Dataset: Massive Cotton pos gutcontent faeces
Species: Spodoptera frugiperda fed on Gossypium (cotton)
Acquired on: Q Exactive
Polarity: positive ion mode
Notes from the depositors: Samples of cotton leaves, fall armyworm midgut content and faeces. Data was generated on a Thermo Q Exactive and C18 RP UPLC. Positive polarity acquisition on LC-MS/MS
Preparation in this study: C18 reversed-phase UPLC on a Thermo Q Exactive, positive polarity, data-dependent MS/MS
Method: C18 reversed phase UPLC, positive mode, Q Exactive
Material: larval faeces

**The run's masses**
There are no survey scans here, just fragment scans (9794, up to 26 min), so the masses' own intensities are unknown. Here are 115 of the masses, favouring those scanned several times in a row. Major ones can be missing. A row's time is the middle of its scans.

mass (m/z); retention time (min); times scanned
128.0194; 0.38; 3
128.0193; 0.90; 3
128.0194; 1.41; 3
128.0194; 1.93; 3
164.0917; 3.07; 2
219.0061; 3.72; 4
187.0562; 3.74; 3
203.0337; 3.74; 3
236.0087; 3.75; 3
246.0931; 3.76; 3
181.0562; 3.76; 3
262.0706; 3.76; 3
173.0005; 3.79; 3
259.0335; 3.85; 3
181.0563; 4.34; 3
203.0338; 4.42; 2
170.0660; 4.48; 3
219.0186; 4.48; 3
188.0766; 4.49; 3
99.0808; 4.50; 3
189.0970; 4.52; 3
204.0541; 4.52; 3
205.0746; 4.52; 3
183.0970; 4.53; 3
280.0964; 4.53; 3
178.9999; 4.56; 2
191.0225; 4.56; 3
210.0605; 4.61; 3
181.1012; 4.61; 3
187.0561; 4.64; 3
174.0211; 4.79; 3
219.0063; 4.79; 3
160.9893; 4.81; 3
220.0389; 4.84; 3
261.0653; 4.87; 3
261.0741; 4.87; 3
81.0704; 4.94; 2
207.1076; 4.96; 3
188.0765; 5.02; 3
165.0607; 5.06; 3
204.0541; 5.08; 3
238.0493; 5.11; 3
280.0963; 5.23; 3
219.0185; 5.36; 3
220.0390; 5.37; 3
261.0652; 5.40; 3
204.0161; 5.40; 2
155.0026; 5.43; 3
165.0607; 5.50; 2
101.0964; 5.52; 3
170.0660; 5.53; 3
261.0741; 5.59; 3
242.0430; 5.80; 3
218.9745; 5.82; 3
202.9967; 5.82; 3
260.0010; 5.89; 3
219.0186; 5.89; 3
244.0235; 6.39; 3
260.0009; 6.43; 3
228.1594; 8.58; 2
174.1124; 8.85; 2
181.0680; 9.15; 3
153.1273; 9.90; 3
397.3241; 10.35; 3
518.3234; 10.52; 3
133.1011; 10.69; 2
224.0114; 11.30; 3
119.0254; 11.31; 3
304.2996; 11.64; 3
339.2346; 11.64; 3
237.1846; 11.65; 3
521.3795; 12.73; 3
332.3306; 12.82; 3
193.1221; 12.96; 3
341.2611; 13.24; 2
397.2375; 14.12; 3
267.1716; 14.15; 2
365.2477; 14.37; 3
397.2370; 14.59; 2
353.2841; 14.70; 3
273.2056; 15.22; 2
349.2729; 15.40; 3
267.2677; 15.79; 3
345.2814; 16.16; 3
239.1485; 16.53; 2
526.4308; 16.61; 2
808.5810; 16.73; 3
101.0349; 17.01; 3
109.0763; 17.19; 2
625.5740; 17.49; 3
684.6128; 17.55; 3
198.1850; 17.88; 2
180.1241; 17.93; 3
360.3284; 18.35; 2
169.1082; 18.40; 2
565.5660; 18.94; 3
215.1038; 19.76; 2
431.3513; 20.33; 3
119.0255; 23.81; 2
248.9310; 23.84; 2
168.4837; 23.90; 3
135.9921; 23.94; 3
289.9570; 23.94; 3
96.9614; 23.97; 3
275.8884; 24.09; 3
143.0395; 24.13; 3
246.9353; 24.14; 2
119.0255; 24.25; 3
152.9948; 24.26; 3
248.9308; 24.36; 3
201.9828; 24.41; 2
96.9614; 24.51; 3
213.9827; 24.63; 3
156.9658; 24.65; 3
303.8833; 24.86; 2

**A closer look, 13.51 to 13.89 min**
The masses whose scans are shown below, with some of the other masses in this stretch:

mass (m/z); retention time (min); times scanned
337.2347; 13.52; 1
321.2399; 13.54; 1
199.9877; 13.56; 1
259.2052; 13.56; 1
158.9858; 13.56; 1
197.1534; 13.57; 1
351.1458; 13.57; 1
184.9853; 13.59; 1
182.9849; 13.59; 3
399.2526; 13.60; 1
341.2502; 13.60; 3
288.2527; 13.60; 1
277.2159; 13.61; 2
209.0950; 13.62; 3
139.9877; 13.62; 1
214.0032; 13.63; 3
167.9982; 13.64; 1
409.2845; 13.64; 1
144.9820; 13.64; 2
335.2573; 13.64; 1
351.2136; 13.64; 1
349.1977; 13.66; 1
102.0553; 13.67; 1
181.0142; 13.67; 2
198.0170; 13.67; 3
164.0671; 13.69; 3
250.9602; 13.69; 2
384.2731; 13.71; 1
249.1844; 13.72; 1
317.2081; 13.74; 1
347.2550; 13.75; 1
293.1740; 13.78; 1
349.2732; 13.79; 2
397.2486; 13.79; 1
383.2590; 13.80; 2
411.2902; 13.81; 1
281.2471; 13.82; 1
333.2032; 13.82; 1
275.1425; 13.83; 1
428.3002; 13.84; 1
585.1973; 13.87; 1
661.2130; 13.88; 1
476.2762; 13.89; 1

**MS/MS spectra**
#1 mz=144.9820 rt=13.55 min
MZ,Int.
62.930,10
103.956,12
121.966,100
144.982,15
Reads as inorganic or metal-containing ion. (p = 0.80)

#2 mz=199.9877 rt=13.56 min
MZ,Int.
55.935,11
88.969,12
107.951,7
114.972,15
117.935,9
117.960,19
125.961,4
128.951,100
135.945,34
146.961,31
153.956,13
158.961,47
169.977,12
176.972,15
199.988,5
Reads as inorganic or metal-containing ion. (p = 0.80)

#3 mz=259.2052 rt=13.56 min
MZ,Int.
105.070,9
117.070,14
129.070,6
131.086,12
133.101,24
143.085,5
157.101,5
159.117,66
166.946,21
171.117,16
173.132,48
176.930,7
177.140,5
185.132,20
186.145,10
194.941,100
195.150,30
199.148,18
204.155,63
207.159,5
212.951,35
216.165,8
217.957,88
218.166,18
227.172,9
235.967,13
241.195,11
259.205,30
The ion is C18H27O+. Much of the strong signal is not assigned to this ion.

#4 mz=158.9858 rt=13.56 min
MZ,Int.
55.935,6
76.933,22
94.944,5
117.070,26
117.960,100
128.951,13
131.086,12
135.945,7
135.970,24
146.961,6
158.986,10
Reads as inorganic or metal-containing ion. (p = 0.80)

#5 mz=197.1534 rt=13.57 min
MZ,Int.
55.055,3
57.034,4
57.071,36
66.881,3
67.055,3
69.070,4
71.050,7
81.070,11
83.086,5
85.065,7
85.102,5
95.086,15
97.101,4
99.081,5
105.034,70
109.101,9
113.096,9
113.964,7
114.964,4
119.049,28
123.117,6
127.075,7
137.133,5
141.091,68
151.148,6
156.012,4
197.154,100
The ion is C12H21O2+. (p = 1.00).
Fragment ions:
  55.055: C4H7+ loss of C8H14O2
  57.034: C3H5O+ loss of C9H16O
  57.071: C4H9+ loss of C8H12O2
  67.055: C5H7+ loss of C7H14O2
  69.070: C5H9+ loss of C7H12O2
  71.050: C4H7O+ loss of C8H14O
  81.070: C6H9+ loss of C6H12O2
  83.086: C6H11+ loss of C6H10O2
  85.065: C5H9O+ loss of C7H12O
  85.102: C6H13+ loss of C6H8O2
  95.086: C7H11+ loss of C5H10O2
  97.101: C7H13+ loss of C5H8O2
  99.081: C6H11O+ loss of C6H10O
  109.101: C8H13+ loss of C4H8O2
  113.096: C7H13O+ loss of C5H8O
  123.117: C9H15+ loss of C3H6O2
  127.075: C7H11O2+ loss of C5H10
  137.133: C10H17+ loss of C2H4O2
  141.091: C8H13O2+ loss of C4H8
  151.148: C11H19+ loss of CH2O2
  197.154: precursor

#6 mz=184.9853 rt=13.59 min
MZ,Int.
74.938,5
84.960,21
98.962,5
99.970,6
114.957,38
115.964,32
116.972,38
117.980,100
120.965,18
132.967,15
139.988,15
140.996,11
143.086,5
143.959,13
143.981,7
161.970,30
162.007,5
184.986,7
Reads as inorganic or metal-containing ion. (p = 0.80)

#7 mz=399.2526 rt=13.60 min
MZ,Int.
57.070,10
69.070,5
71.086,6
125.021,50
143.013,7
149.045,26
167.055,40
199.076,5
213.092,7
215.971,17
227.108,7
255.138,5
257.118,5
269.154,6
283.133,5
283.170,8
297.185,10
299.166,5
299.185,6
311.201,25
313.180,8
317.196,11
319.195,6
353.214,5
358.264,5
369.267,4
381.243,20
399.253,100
Neutral losses: H2O to 381.243. Small ions: 71.086 C5H11+, 69.070 C5H9+, 57.070 C4H9+.

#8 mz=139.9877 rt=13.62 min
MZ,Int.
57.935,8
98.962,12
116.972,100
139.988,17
Reads as inorganic or metal-containing ion. (p = 0.80)

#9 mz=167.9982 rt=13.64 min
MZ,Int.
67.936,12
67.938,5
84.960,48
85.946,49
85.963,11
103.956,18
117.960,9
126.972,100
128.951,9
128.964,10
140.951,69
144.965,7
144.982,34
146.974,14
Reads as inorganic or metal-containing ion. (p = 0.80)

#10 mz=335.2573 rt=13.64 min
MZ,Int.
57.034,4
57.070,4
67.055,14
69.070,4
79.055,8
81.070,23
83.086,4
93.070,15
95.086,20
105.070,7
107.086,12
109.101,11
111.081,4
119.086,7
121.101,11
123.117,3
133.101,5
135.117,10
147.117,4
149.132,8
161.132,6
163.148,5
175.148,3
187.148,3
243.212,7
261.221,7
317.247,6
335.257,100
The ion is C21H35O3+. (p = 1.00).
Fragment ions:
  57.034: C3H5O+
  57.070: C4H9+
  67.055: C5H7+
  69.070: C5H9+
  79.055: C6H7+
  81.070: C6H9+
  83.086: C6H11+
  93.070: C7H9+
  95.086: C7H11+
  105.070: C8H9+
  107.086: C8H11+
  109.101: C8H13+
  111.081: C7H11O+
  119.086: C9H11+
  121.101: C9H13+
  123.117: C9H15+
  133.101: C10H13+
  135.117: C10H15+
  147.117: C11H15+ loss of C10H20O3
  149.132: C11H17+ loss of C10H18O3
  161.132: C12H17+ loss of C9H18O3
  163.148: C12H19+ loss of C9H16O3
  175.148: C13H19+ loss of C8H16O3
  187.148: C14H19+ loss of C7H16O3
  243.212: C18H27+ loss of C3H8O3
  261.221: C18H29O+ loss of C3H6O2
  335.257: precursor

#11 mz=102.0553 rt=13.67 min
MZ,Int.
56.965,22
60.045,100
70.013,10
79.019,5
The ion is C4H8NO2+. (p = 0.99). Likely class: Carboxylic acids and derivatives.
Fragment ions:
  60.045: C2H6NO+ loss of C2H2O

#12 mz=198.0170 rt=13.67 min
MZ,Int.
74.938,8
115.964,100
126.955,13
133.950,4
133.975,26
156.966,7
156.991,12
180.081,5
Reads as inorganic or metal-containing ion. (p = 0.80)

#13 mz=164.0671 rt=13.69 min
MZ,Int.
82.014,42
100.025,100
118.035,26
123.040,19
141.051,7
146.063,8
Probably not a sample metabolite as such: magnesium adduct ion, MgC6H10N3O+. (p = 0.56)

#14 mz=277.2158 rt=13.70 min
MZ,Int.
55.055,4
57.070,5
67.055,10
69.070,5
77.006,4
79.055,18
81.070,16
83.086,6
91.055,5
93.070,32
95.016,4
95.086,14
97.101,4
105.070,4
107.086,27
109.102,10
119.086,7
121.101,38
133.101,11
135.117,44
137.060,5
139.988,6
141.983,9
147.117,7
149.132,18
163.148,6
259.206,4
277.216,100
The ion is C18H29O2+. (p = 1.00).
Fragment ions:
  55.055: C4H7+
  57.070: C4H9+
  67.055: C5H7+
  69.070: C5H9+
  79.055: C6H7+ loss of C12H22O2
  81.070: C6H9+ loss of C12H20O2
  83.086: C6H11+ loss of C12H18O2
  91.055: C7H7+ loss of C11H22O2
  93.070: C7H9+ loss of C11H20O2
  95.086: C7H11+ loss of C11H18O2
  97.101: C7H13+ loss of C11H16O2
  105.070: C8H9+ loss of C10H20O2
  107.086: C8H11+ loss of C10H18O2
  109.102: C8H13+ loss of C10H16O2
  119.086: C9H11+ loss of C9H18O2
  121.101: C9H13+ loss of C9H16O2
  133.101: C10H13+ loss of C8H16O2
  135.117: C10H15+ loss of C8H14O2
  137.060: C8H9O2+ loss of C10H20
  147.117: C11H15+ loss of C7H14O2
  149.132: C11H17+ loss of C7H12O2
  163.148: C12H19+ loss of C6H10O2
  259.206: C18H27O+ loss of H2O
  277.216: precursor

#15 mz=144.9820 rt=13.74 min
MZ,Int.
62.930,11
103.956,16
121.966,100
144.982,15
Reads as inorganic or metal-containing ion. (p = 0.80)

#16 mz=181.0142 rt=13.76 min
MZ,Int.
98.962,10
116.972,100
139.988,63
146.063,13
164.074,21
Reads as inorganic or metal-containing ion. (p = 0.80)

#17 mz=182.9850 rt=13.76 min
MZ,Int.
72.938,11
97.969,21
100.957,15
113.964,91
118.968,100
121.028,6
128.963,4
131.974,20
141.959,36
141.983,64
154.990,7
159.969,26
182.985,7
Probably not a sample metabolite as such: iron adduct ion, FeC5H7N2O2+. (p = 0.93)

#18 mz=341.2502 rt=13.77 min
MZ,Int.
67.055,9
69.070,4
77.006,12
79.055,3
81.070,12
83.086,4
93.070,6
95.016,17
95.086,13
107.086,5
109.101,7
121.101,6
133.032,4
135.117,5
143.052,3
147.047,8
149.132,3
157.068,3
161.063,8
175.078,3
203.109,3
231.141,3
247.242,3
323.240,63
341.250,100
Neutral losses: H2O to 323.240. Small ions: 135.117 C10H15+, 121.101 C9H13+, 109.101 C8H13+, 107.086 C8H11+, 95.086 C7H11+, 93.070 C7H9+, 83.086 C6H11+, 81.070 C6H9+, 69.070 C5H9+, 67.055 C5H7+.

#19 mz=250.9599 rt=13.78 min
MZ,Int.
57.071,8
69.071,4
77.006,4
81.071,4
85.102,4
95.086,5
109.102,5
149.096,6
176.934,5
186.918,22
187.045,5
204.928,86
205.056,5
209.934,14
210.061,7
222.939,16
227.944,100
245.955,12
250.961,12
Reads as inorganic or metal-containing ion. (p = 0.80)

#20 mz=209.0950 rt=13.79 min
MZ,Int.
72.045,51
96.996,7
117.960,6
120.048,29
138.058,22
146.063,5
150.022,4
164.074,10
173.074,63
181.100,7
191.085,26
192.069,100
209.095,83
Ion formula probably C7H17N2O3S+. This spectrum alone may not be enough to confirm it. (p = 0.84).
Fragment ions:
  72.045: C3H6NO+ loss of C4H11NO2S
  96.996: CH5O3S+ loss of C6H12N2
  120.048: C4H10NOS+ loss of C3H7NO2
  138.058: C4H12NO2S+ loss of C3H5NO
  146.063: C6H12NOS+ loss of CH5NO2
  150.022: C4H8NO3S+ loss of C3H9N
  164.074: C6H14NO2S+ loss of CH3NO
  173.074: C7H13N2OS+ loss of 2 H2O
  181.100: C6H17N2O2S+ loss of CO
  191.085: C7H15N2O2S+ loss of H2O
  192.069: C7H14NO3S+ loss of NH3
  209.095: precursor

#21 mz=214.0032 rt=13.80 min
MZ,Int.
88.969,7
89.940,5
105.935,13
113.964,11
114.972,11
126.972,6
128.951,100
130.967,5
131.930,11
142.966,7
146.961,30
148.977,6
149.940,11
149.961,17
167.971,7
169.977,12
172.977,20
Reads as inorganic or metal-containing ion. (p = 0.80)

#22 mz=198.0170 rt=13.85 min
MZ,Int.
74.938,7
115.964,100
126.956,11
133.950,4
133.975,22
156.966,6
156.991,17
Reads as inorganic or metal-containing ion. (p = 0.80)

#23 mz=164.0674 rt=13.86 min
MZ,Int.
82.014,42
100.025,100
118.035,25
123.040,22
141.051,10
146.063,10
Probably not a sample metabolite as such: magnesium adduct ion, MgC6H10N3O+. (p = 0.56)

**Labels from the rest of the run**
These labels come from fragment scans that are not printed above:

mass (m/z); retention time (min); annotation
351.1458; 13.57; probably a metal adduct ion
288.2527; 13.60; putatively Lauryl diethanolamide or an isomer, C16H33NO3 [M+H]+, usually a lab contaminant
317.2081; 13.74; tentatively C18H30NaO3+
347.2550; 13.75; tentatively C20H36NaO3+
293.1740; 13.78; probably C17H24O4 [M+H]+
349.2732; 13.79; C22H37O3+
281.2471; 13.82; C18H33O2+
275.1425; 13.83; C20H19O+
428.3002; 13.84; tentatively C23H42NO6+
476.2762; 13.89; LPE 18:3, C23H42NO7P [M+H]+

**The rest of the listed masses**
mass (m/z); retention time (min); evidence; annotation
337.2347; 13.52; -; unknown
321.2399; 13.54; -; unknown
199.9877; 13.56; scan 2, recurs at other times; probably an inorganic or metal-containing ion (perhaps background, or a peak's tail)
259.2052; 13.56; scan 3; probably C18H27O+ (the spectrum may be mixed)
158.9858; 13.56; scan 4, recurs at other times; probably an inorganic or metal-containing ion (perhaps background, or a peak's tail)
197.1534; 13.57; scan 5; C12H21O2+
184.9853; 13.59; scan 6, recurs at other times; probably an inorganic or metal-containing ion (perhaps background, or a peak's tail)
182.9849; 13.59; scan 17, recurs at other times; probably an iron adduct ion (perhaps background, or a peak's tail)
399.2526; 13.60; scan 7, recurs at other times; unknown (perhaps background, or a peak's tail)
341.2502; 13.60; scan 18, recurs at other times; unknown (perhaps background, or a peak's tail)
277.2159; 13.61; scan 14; C18H29O2+
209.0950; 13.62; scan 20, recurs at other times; tentatively C7H17N2O3S+ (perhaps background, or a peak's tail)
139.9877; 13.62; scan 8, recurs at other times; probably an inorganic or metal-containing ion (perhaps background, or a peak's tail)
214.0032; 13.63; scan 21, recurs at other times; probably an inorganic or metal-containing ion (perhaps background, or a peak's tail)
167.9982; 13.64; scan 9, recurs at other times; probably an inorganic or metal-containing ion (perhaps background, or a peak's tail)
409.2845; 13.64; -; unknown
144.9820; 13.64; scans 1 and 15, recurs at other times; probably an inorganic or metal-containing ion (perhaps background, or a peak's tail)
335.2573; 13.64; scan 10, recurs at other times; C21H35O3+ (perhaps background, or a peak's tail)
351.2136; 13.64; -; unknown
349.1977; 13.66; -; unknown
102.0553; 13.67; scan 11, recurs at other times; C4H8NO2+ (perhaps background, or a peak's tail)
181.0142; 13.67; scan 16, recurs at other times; probably an inorganic or metal-containing ion (perhaps background, or a peak's tail)
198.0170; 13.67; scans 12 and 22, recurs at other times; probably an inorganic or metal-containing ion (perhaps background, or a peak's tail)
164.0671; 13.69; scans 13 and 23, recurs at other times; probably a magnesium adduct ion (perhaps background, or a peak's tail)
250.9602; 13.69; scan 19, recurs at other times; probably an inorganic or metal-containing ion (perhaps background, or a peak's tail)
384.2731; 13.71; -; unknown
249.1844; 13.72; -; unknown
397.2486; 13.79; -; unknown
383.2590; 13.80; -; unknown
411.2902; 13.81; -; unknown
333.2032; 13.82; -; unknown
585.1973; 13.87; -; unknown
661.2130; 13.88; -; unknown